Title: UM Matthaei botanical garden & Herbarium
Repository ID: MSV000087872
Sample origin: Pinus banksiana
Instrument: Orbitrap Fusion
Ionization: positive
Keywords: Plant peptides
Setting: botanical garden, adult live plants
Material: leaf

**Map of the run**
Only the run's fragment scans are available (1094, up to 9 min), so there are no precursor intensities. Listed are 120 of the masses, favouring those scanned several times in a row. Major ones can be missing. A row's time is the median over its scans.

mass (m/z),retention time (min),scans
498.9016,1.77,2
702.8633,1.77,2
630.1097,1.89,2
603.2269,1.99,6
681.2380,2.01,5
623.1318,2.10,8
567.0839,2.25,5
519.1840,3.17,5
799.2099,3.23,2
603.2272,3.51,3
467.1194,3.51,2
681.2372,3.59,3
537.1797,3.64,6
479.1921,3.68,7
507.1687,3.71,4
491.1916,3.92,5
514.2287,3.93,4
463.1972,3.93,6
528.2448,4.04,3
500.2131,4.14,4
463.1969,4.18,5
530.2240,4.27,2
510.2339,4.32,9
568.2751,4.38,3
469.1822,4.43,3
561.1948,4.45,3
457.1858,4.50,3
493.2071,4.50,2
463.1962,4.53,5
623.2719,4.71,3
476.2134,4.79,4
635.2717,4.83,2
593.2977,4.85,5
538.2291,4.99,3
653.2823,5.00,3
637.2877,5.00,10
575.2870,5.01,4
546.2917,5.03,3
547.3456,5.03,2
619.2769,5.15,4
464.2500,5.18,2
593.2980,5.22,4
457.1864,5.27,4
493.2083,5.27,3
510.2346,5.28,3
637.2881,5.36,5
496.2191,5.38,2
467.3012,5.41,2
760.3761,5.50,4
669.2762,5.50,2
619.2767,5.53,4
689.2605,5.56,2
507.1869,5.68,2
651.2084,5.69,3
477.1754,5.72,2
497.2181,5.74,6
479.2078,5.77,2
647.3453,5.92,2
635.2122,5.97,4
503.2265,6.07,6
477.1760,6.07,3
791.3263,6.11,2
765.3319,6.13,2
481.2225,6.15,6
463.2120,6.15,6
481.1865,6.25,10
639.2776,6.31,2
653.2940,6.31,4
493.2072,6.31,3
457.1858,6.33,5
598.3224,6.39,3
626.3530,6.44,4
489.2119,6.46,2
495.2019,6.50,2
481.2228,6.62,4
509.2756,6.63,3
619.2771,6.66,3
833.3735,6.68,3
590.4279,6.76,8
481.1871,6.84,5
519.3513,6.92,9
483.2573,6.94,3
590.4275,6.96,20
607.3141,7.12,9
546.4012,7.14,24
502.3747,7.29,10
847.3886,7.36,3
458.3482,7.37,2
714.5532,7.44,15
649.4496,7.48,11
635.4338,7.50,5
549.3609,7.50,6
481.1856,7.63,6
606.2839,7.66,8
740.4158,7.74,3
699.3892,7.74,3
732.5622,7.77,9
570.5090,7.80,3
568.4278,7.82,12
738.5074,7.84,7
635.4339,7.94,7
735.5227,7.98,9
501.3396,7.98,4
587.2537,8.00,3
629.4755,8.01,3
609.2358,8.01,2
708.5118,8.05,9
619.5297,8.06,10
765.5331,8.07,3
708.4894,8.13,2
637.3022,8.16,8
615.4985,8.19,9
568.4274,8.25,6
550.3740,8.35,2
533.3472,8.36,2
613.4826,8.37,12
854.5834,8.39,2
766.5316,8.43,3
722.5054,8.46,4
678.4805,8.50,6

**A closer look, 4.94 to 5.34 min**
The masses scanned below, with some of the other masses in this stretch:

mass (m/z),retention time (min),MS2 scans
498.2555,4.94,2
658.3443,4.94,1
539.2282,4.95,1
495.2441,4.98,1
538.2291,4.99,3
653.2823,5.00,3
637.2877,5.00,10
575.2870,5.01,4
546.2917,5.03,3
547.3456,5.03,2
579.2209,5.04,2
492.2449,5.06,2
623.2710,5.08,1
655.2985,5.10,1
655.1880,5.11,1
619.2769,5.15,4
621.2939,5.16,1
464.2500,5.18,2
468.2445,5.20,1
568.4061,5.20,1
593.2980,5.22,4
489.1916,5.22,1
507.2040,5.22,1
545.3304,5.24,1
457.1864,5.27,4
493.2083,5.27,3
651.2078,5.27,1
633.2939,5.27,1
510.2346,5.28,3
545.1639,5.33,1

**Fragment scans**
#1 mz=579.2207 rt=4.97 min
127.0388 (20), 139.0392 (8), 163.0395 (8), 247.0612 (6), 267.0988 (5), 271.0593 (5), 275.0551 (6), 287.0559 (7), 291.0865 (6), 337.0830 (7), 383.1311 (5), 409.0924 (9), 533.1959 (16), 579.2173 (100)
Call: Tentative composition C30H36NaO10+. Estimated probability 0.51.
Fragment ions:
m/z 579.2173 C30H36NaO10+ (precursor)
m/z 409.0924 C22H17O8+
m/z 383.1311 C16H24NaO9+
m/z 291.0865 C15H15O6+
m/z 287.0559 C15H11O6+
m/z 275.0551 C14H11O6+
m/z 267.0988 C15H16NaO3+
m/z 247.0612 C13H11O5+
m/z 163.0395 C9H7O3+
m/z 139.0392 C7H7O3+
m/z 127.0388 C6H7O3+

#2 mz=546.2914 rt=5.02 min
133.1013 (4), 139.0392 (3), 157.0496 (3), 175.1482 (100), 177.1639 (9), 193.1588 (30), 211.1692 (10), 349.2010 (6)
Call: Ion C26H44NO11+, likely [M+NH4]+ of C26H40O11; structure open. Estimated probability 0.91.
Fragment ions:
m/z 349.2010 C20H29O5+
m/z 211.1692 C13H23O2+
m/z 193.1588 C13H21O+
m/z 177.1639 C13H21+
m/z 175.1482 C13H19+
m/z 133.1013 C10H13+

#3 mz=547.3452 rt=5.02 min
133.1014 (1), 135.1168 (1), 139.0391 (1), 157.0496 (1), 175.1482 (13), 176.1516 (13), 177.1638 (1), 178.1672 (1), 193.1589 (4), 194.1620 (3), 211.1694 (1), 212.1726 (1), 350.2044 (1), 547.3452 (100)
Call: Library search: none. Formula: undetermined. Fragments with one fitting formula: 139.0391 C7H7O3+, 133.1014 C10H13+.

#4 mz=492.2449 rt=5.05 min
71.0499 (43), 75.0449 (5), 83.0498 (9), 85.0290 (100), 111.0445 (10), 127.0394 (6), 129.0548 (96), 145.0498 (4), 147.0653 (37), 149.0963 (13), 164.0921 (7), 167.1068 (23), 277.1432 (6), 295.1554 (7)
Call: Ion C22H38NO11+, likely [M+NH4]+ of C22H34O11; structure open. Estimated probability 0.99. Class: Organooxygen compounds.
Fragment ions:
m/z 295.1554 C16H23O5+
m/z 167.1068 C10H15O2+
m/z 164.0921 C6H14NO4+
m/z 149.0963 C10H13O+
m/z 147.0653 C6H11O4+
m/z 145.0498 C6H9O4+
m/z 129.0548 C6H9O3+
m/z 127.0394 C6H7O3+
m/z 111.0445 C6H7O2+
m/z 85.0290 C4H5O2+
m/z 83.0498 C5H7O+
m/z 75.0449 C3H7O2+
m/z 71.0499 C4H7O+

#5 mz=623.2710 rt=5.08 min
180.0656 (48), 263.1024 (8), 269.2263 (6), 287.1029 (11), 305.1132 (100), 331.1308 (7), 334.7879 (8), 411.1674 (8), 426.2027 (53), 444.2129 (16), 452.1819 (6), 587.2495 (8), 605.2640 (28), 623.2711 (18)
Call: Ion C32H39N4O9+, likely [M+H]+ of C32H38N4O9; structure open. Estimated probability 0.79.
Fragment ions:
m/z 623.2711 C32H39N4O9+ (precursor)
m/z 605.2640 C32H37N4O8+ (H2O lost)
m/z 587.2495 C32H35N4O7+ (2 H2O lost)
m/z 452.1819 C24H26N3O6+
m/z 444.2129 C23H30N3O6+
m/z 426.2027 C23H28N3O5+
m/z 331.1308 C17H19N2O5+
m/z 305.1132 C15H17N2O5+
m/z 287.1029 C15H15N2O4+
m/z 269.2263 C20H29+
m/z 263.1024 C13H15N2O4+
m/z 180.0656 C9H10NO3+

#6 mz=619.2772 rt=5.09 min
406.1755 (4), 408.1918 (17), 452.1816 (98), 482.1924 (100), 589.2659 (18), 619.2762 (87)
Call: Ion C33H39N4O8+, likely [M+H]+ of C33H38N4O8; structure open. Estimated probability 0.75.
Fragment ions:
m/z 619.2762 C33H39N4O8+ (precursor)
m/z 589.2659 C32H37N4O7+ (CH2O lost)
m/z 482.1924 C25H28N3O7+
m/z 452.1816 C24H26N3O6+
m/z 408.1918 C23H26N3O4+

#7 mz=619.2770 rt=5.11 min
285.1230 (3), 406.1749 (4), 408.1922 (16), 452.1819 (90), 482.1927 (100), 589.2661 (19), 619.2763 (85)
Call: Ion C33H39N4O8+, likely [M+H]+ of C33H38N4O8; structure open. Estimated probability 0.75.
Fragment ions:
m/z 619.2763 C33H39N4O8+ (precursor)
m/z 589.2661 C32H37N4O7+ (CH2O lost)
m/z 482.1927 C25H28N3O7+
m/z 452.1819 C24H26N3O6+
m/z 408.1922 C23H26N3O4+
m/z 406.1749 C23H24N3O4+

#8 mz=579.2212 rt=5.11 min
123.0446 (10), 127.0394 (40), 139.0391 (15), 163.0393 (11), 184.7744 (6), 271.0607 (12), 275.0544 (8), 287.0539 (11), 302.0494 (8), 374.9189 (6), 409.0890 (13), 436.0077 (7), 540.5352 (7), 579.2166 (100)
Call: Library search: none. Formula candidates: C25H40O13P+ 0.14. Fragments with one fitting formula: 139.0391 C7H7O3+, 127.0394 C6H7O3+, 123.0446 C7H7O2+.

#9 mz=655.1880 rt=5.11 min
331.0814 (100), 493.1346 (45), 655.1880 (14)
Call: Ion formula C29H35O17+; adduct and structure open. Estimated probability 0.96.
Fragment ions:
m/z 655.1880 C29H35O17+ (precursor)
m/z 493.1346 C23H25O12+
m/z 331.0814 C17H15O7+

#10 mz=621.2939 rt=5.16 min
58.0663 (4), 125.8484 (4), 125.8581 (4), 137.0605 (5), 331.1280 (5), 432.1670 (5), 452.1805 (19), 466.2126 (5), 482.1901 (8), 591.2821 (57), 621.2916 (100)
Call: Ion C32H45O12+, likely [M+H]+ of C32H44O12; structure open. A better scan would help confirm this. Estimated probability 0.72.
Structure candidates for C32H44O12 [M+H]+, most likely first:
Lanceotoxin A, CC(=O)OC12CCC3C(CCC4(C)C(c5ccc(=O)oc5)CCC34O)C1(C=O)CCC(OC(=O)C(O)C(O)C(O)C(C)O)C2 (0.06)
CC(=O)OC1C(O)C(CO)OC(OC2CCC3(C=O)C4CCC5(C)C(c6ccc(=O)oc6)CCC5(O)C4CCC3(O)C2)C1O (in silico) (0.04)
other (0.90)
Fragment ions:
m/z 621.2916 C32H45O12+ (precursor)
m/z 591.2821 C31H43O11+ (CH2O lost)
m/z 137.0605 C8H9O2+

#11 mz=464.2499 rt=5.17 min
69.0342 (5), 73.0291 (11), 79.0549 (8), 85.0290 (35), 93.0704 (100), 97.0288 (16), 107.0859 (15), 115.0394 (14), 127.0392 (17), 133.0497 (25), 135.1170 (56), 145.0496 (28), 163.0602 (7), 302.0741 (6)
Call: Ion C21H38NO10+, likely [M+NH4]+ of C21H34O10; structure open. Estimated probability 0.98. Class: Prenol lipids.
Structure candidates for C21H34O10 [M+NH4]+, most likely first:
CC1(C)C2CC=C(COC3OC(COC4OCC(O)(CO)C4O)C(O)C(O)C3O)C1C2 (0.07)
CC1(C)C2CC=C(COC3OC(COC4OC(CO)C(O)C4O)C(O)C(O)C3O)C1C2 (0.06)
CC1(C)C2C=C(COC3OC(COC4OCC(O)(CO)C4O)C(O)C(O)C3O)CC1C2 (0.06)
CC1(C)C2CC=C(COC3OC(COC4OCC(O)C(O)C4O)C(O)C(O)C3O)C1C2 (0.05)
other (0.76)
Fragment ions:
m/z 163.0602 C6H11O5+
m/z 145.0496 C6H9O4+
m/z 135.1170 C10H15+
m/z 133.0497 C5H9O4+
m/z 127.0392 C6H7O3+
m/z 115.0394 C5H7O3+
m/z 107.0859 C8H11+
m/z 97.0288 C5H5O2+
m/z 93.0704 C7H9+
m/z 85.0290 C4H5O2+
m/z 79.0549 C6H7+
m/z 73.0291 C3H5O2+
m/z 69.0342 C4H5O+

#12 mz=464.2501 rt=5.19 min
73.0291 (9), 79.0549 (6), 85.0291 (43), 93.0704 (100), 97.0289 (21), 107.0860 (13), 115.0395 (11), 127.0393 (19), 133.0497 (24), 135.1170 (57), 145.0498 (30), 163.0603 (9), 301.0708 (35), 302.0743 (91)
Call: Tentatively CC1(C)C2CC=C(COC3OC(COC4OCC(O)C(O)C4O)C(O)C(O)C3O)C1C2 or a related isomer (C21H34O10, [M+NH4]+). Estimated probability 0.58. Class: Prenol lipids.
Fragment ions:
m/z 163.0603 C6H11O5+
m/z 145.0498 C6H9O4+
m/z 135.1170 C10H15+
m/z 133.0497 C5H9O4+
m/z 127.0393 C6H7O3+
m/z 115.0395 C5H7O3+
m/z 107.0860 C8H11+
m/z 97.0289 C5H5O2+
m/z 93.0704 C7H9+
m/z 85.0291 C4H5O2+
m/z 79.0549 C6H7+
m/z 73.0291 C3H5O2+

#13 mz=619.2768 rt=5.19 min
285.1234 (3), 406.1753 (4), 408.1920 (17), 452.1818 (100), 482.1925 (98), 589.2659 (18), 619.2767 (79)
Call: Ion C33H39N4O8+, likely [M+H]+ of C33H38N4O8; structure open. Estimated probability 0.75.
Fragment ions:
m/z 619.2767 C33H39N4O8+ (precursor)
m/z 589.2659 C32H37N4O7+ (CH2O lost)
m/z 482.1925 C25H28N3O7+
m/z 452.1818 C24H26N3O6+
m/z 408.1920 C23H26N3O4+
m/z 406.1753 C23H24N3O4+

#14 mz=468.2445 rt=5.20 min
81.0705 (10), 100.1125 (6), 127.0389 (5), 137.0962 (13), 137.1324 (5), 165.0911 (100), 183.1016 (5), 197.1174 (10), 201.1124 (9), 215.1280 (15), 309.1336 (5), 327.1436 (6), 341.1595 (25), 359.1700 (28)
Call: Tentative composition C20H38NO11+. Another ion of the same compound would help confirm this. Estimated probability 0.68.
Fragment ions:
m/z 359.1700 C17H27O8+
m/z 341.1595 C17H25O7+
m/z 215.1280 C11H19O4+
m/z 201.1124 C10H17O4+
m/z 197.1174 C11H17O3+
m/z 183.1016 C10H15O3+
m/z 165.0911 C10H13O2+
m/z 137.1324 C10H17+
m/z 137.0962 C9H13O+
m/z 127.0389 C6H7O3+
m/z 100.1125 C6H14N+
m/z 81.0705 C6H9+

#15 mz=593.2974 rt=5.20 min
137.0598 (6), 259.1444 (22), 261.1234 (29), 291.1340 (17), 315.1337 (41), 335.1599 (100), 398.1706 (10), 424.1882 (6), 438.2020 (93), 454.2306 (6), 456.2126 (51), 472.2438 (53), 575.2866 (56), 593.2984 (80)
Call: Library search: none. Formula candidates: C32H41N4O7+ 0.22. Losses from the precursor: H2O to 575.2866.

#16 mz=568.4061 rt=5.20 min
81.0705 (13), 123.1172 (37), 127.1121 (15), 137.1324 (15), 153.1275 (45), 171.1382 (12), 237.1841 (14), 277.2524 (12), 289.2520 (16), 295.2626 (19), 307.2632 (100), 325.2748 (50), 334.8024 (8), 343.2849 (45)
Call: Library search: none. Formula: undetermined. Fragments with one fitting formula: 171.1382 C10H19O2+, 153.1275 C10H17O+, 137.1324 C10H17+, 127.1121 C8H15O+, 123.1172 C9H15+, 81.0705 C6H9+.

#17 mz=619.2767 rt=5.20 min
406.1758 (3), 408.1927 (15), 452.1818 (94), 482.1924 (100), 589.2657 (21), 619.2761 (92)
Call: Ion C33H39N4O8+, likely [M+H]+ of C33H38N4O8; structure open. Estimated probability 0.75.
Fragment ions:
m/z 619.2761 C33H39N4O8+ (precursor)
m/z 589.2657 C32H37N4O7+ (CH2O lost)
m/z 482.1924 C25H28N3O7+
m/z 452.1818 C24H26N3O6+
m/z 408.1927 C23H26N3O4+

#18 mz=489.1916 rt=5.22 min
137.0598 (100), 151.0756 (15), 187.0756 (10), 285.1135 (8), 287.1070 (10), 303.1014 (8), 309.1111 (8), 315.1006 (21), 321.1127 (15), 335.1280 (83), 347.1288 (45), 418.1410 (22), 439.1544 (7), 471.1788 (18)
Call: Tentative composition C29H29O7+. Estimated probability 0.77.
Fragment ions:
m/z 471.1788 C29H27O6+ (H2O lost)
m/z 439.1544 C28H23O5+
m/z 418.1410 C25H22O6+•
m/z 347.1288 C22H19O4+
m/z 335.1280 C21H19O4+
m/z 321.1127 C20H17O4+
m/z 315.1006 C21H15O3+
m/z 309.1111 C19H17O4+
m/z 303.1014 C20H15O3+
m/z 287.1070 C20H15O2+
m/z 285.1135 C17H17O4+
m/z 187.0756 C12H11O2+
m/z 151.0756 C9H11O2+
m/z 137.0598 C8H9O2+

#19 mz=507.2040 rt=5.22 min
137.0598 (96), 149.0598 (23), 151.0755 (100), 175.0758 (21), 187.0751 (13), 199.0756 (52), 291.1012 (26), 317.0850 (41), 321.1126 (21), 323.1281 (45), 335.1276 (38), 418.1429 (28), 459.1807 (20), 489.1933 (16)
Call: Ion C29H31O8+, likely [M+H]+ of C29H30O8; structure open. Estimated probability 0.77.
Fragment ions:
m/z 489.1933 C29H29O7+ (H2O lost)
m/z 459.1807 C28H27O6+ (CH4O2 lost)
m/z 418.1429 C25H22O6+•
m/z 335.1276 C21H19O4+
m/z 323.1281 C20H19O4+
m/z 321.1126 C20H17O4+
m/z 291.1012 C19H15O3+
m/z 199.0756 C13H11O2+
m/z 187.0751 C12H11O2+
m/z 175.0758 C11H11O2+
m/z 151.0755 C9H11O2+
m/z 149.0598 C9H9O2+
m/z 137.0598 C8H9O2+

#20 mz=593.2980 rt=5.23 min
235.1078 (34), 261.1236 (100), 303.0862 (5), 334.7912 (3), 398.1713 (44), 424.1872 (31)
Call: Tentative composition C32H41N4O7+. Estimated probability 0.58.
Fragment ions:
m/z 424.1872 C23H26N3O5+
m/z 398.1713 C21H24N3O5+
m/z 303.0862 C16H15O6+
m/z 261.1236 C14H17N2O3+
m/z 235.1078 C12H15N2O3+

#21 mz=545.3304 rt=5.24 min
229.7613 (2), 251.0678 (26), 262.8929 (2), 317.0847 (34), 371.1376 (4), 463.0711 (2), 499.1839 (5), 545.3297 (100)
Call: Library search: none. Formula candidates: C26H50NaO10+ 0.25.

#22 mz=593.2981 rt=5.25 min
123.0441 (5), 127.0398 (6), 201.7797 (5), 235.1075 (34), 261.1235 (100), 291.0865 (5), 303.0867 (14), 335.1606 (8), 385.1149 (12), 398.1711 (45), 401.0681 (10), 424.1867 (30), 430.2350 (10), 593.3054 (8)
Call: Tentative composition C32H41N4O7+. Estimated probability 0.58.
Fragment ions:
m/z 430.2350 C23H32N3O5+
m/z 424.1867 C23H26N3O5+
m/z 398.1711 C21H24N3O5+
m/z 385.1149 C18H17N4O6+
m/z 335.1606 C17H23N2O5+
m/z 261.1235 C14H17N2O3+
m/z 235.1075 C12H15N2O3+
m/z 127.0398 C6H7O3+
m/z 123.0441 C7H7O2+

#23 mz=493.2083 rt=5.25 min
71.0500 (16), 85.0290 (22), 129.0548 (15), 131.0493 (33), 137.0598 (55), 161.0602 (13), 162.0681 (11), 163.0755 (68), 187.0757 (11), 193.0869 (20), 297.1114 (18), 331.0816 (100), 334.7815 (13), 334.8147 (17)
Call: Tentative composition C25H33O10+. Estimated probability 0.63.
Fragment ions:
m/z 331.0816 C17H15O7+
m/z 297.1114 C18H17O4+
m/z 193.0869 C11H13O3+
m/z 187.0757 C12H11O2+
m/z 163.0755 C10H11O2+
m/z 162.0681 C10H10O2+•
m/z 161.0602 C10H9O2+
m/z 137.0598 C8H9O2+
m/z 131.0493 C9H7O+
m/z 129.0548 C6H9O3+
m/z 85.0290 C4H5O2+
m/z 71.0500 C4H7O+

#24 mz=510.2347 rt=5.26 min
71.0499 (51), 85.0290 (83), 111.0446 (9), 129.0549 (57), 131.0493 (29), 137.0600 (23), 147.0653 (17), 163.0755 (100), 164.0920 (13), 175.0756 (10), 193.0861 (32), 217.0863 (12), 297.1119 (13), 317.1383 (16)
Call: Ion C25H36NO10+, likely [M+NH4]+ of C25H32O10; structure open. Estimated probability 0.99.
Structure candidates for C25H32O10 [M+NH4]+, most likely first:
Massonianoside B, COc1cc(C2Oc3c(O)cc(CCCO)cc3C2CO)ccc1OC1OC(C)C(O)C(O)C1O (0.16)
COc1cc(C2Oc3cc(CCCO)ccc3OC2COC2OC(C)C(O)C(O)C2O)ccc1O (0.05)
other (0.79)
Fragment ions:
m/z 317.1383 C18H21O5+
m/z 217.0863 C13H13O3+
m/z 193.0861 C11H13O3+
m/z 175.0756 C11H11O2+
m/z 164.0920 C6H14NO4+
m/z 163.0755 C10H11O2+
m/z 147.0653 C6H11O4+
m/z 137.0600 C8H9O2+
m/z 131.0493 C9H7O+
m/z 129.0549 C6H9O3+
m/z 111.0446 C6H7O2+
m/z 85.0290 C4H5O2+
m/z 71.0499 C4H7O+

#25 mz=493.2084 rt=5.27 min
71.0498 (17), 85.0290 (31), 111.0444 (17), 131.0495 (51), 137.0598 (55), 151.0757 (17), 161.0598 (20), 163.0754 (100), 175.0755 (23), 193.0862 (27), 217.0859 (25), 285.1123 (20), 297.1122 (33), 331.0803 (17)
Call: Appears at about the same time as scan 24, and together they fit one molecule, C25H32O10, as [M+NH4]+ there and [M+H]+ here. So this ion is probably C25H33O10+.
Fragment ions:
m/z 331.0803 C17H15O7+
m/z 297.1122 C18H17O4+
m/z 285.1123 C17H17O4+
m/z 217.0859 C13H13O3+
m/z 193.0862 C11H13O3+
m/z 175.0755 C11H11O2+
m/z 163.0754 C10H11O2+
m/z 161.0598 C10H9O2+
m/z 151.0757 C9H11O2+
m/z 137.0598 C8H9O2+
m/z 131.0495 C9H7O+
m/z 111.0444 C6H7O2+
m/z 85.0290 C4H5O2+
m/z 71.0498 C4H7O+

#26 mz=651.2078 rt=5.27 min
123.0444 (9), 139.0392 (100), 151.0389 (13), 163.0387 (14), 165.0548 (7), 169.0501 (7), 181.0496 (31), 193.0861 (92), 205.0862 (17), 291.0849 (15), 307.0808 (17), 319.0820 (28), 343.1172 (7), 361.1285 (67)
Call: Ion C34H35O13+, likely [M+H]+ of C34H34O13; structure open. Estimated probability 0.99. Class: Flavonoids.
Fragment ions:
m/z 361.1285 C19H21O7+
m/z 343.1172 C19H19O6+
m/z 319.0820 C16H15O7+
m/z 307.0808 C15H15O7+
m/z 205.0862 C12H13O3+
m/z 193.0861 C11H13O3+
m/z 181.0496 C9H9O4+
m/z 169.0501 C8H9O4+
m/z 165.0548 C9H9O3+
m/z 163.0387 C9H7O3+
m/z 151.0389 C8H7O3+
m/z 139.0392 C7H7O3+
m/z 123.0444 C7H7O2+

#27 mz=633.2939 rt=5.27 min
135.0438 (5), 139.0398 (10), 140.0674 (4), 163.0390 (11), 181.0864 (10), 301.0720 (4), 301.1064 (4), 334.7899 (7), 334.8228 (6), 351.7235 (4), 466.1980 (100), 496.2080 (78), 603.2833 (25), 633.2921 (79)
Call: Ion C33H45O12+, likely [M+H]+ of C33H44O12; structure open. A better scan would help confirm this. Estimated probability 0.72.
Fragment ions:
m/z 633.2921 C33H45O12+ (precursor)
m/z 603.2833 C32H43O11+ (CH2O lost)
m/z 496.2080 C28H32O8+•
m/z 466.1980 C27H30O7+•
m/z 301.1064 C17H17O5+
m/z 301.0720 C16H13O6+
m/z 181.0864 C10H13O3+
m/z 163.0390 C9H7O3+
m/z 139.0398 C7H7O3+
m/z 135.0438 C8H7O2+

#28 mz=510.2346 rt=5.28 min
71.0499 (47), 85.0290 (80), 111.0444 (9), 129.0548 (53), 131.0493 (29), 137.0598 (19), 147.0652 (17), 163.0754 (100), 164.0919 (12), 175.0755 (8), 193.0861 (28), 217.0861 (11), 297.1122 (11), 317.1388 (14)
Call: Ion C25H36NO10+, likely [M+NH4]+ of C25H32O10; structure open. Estimated probability 0.99.
Structure candidates for C25H32O10 [M+NH4]+, most likely first:
Massonianoside B, COc1cc(C2Oc3c(O)cc(CCCO)cc3C2CO)ccc1OC1OC(C)C(O)C(O)C1O (0.16)
COc1cc(C2Oc3cc(CCCO)ccc3OC2COC2OC(C)C(O)C(O)C2O)ccc1O (0.05)
other (0.79)
Fragment ions:
m/z 317.1388 C18H21O5+
m/z 217.0861 C13H13O3+
m/z 193.0861 C11H13O3+
m/z 175.0755 C11H11O2+
m/z 164.0919 C6H14NO4+
m/z 163.0754 C10H11O2+
m/z 147.0652 C6H11O4+
m/z 137.0598 C8H9O2+
m/z 131.0493 C9H7O+
m/z 129.0548 C6H9O3+
m/z 111.0444 C6H7O2+
m/z 85.0290 C4H5O2+
m/z 71.0499 C4H7O+

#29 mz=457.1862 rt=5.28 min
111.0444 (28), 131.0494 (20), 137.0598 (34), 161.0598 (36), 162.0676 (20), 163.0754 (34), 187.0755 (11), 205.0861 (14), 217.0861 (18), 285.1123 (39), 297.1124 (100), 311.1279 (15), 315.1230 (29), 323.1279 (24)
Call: Appears at about the same time as scan 24, and together they fit one molecule, C25H32O10, as [M+NH4]+ there and [M+H-2H2O]+ here. The ion is then C25H29O8+.
Fragment ions:
m/z 323.1279 C20H19O4+
m/z 315.1230 C18H19O5+
m/z 311.1279 C19H19O4+
m/z 297.1124 C18H17O4+
m/z 285.1123 C17H17O4+
m/z 217.0861 C13H13O3+
m/z 205.0861 C12H13O3+
m/z 187.0755 C12H11O2+
m/z 163.0754 C10H11O2+
m/z 162.0676 C10H10O2+•
m/z 161.0598 C10H9O2+
m/z 137.0598 C8H9O2+
m/z 131.0494 C9H7O+
m/z 111.0444 C6H7O2+

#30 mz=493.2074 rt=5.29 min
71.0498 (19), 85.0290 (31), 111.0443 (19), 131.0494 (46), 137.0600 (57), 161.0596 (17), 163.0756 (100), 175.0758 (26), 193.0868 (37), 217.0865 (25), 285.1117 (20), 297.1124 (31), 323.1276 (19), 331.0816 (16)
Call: Comes out with scan 24, and the two masses fit one molecule, C25H32O10, as [M+NH4]+ there and [M+H]+ here. That would make the ion C25H33O10+.
Fragment ions:
m/z 331.0816 C17H15O7+
m/z 297.1124 C18H17O4+
m/z 285.1117 C17H17O4+
m/z 217.0865 C13H13O3+
m/z 193.0868 C11H13O3+
m/z 175.0758 C11H11O2+
m/z 163.0756 C10H11O2+
m/z 161.0596 C10H9O2+
m/z 137.0600 C8H9O2+
m/z 131.0494 C9H7O+
m/z 111.0443 C6H7O2+
m/z 85.0290 C4H5O2+
m/z 71.0498 C4H7O+

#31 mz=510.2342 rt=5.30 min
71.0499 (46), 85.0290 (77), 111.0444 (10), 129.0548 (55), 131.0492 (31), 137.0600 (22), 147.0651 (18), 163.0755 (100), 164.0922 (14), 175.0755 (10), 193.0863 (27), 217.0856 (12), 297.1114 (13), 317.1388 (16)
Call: Ion C25H36NO10+, likely [M+NH4]+ of C25H32O10; structure open. Estimated probability 0.99.
Structure candidates for C25H32O10 [M+NH4]+, most likely first:
Massonianoside B, COc1cc(C2Oc3c(O)cc(CCCO)cc3C2CO)ccc1OC1OC(C)C(O)C(O)C1O (0.16)
COc1cc(C2Oc3cc(CCCO)ccc3OC2COC2OC(C)C(O)C(O)C2O)ccc1O (0.05)
other (0.79)
Fragment ions:
m/z 317.1388 C18H21O5+
m/z 217.0856 C13H13O3+
m/z 193.0863 C11H13O3+
m/z 175.0755 C11H11O2+
m/z 164.0922 C6H14NO4+
m/z 163.0755 C10H11O2+
m/z 147.0651 C6H11O4+
m/z 137.0600 C8H9O2+
m/z 131.0492 C9H7O+
m/z 129.0548 C6H9O3+
m/z 111.0444 C6H7O2+
m/z 85.0290 C4H5O2+
m/z 71.0499 C4H7O+

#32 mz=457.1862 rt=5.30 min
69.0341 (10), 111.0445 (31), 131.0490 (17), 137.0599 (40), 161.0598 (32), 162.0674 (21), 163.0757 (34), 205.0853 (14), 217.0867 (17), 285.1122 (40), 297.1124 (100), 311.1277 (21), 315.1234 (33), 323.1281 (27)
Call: Appears at about the same time as scan 24, and the two masses fit one molecule, C25H32O10, as [M+NH4]+ there and [M+H-2H2O]+ here. The ion is then C25H29O8+.
Fragment ions:
m/z 323.1281 C20H19O4+
m/z 315.1234 C18H19O5+
m/z 311.1277 C19H19O4+
m/z 297.1124 C18H17O4+
m/z 285.1122 C17H17O4+
m/z 217.0867 C13H13O3+
m/z 205.0853 C12H13O3+
m/z 163.0757 C10H11O2+
m/z 162.0674 C10H10O2+•
m/z 161.0598 C10H9O2+
m/z 137.0599 C8H9O2+
m/z 131.0490 C9H7O+
m/z 111.0445 C6H7O2+
m/z 69.0341 C4H5O+

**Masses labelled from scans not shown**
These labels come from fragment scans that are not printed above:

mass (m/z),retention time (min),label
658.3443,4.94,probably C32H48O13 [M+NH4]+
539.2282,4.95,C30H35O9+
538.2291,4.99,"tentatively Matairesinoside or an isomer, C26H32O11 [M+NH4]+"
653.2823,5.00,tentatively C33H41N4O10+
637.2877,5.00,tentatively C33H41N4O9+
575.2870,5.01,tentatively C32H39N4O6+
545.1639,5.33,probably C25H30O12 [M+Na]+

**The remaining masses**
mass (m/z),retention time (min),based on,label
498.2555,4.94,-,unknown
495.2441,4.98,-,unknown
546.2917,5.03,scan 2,probably C26H40O11 [M+NH4]+
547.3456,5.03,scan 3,unknown
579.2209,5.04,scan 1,tentatively C30H36NaO10+
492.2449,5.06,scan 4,probably C22H34O11 [M+NH4]+
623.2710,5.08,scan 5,probably C32H38N4O9 [M+H]+
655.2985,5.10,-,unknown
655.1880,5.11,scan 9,C29H35O17+
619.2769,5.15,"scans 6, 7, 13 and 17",probably C33H38N4O8 [M+H]+
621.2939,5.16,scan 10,probably C32H44O12 [M+H]+
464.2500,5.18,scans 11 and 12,"tentatively CC1(C)C2CC=C(COC3OC(COC4OCC(O)C(O)C4O)C(O)C(O)C3O)C1C2 or an isomer, C21H34O10 [M+NH4]+"
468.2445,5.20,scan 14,tentatively C20H38NO11+
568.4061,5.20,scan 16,unknown
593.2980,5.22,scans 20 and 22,tentatively C32H41N4O7+
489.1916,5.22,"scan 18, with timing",probably [M+H-H2O]+ of the molecule that gives 507.2040 (C29H30O8)
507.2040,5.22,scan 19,probably C29H30O8 [M+H]+
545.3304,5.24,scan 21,unknown
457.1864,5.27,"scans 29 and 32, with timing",probably [M+H-2H2O]+ of the molecule that gives 493.2083 (C25H32O10)
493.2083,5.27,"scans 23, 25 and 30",probably C25H32O10 [M+H]+
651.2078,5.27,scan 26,probably C34H34O13 [M+H]+
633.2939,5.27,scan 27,probably C33H44O12 [M+H]+
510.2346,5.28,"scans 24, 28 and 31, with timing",probably [M+NH4]+ of the molecule that gives 493.2083 (C25H32O10)

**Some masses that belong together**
- At 5.22 min, 2 masses probably come from one molecule, C29H30O8: 507.2040 [M+H]+ and 489.1916 [M+H-H2O]+.
- At 5.27 min, 3 masses probably come from one molecule, C25H32O10: 493.2083 [M+H]+, 510.2346 [M+NH4]+ and 457.1864 [M+H-2H2O]+.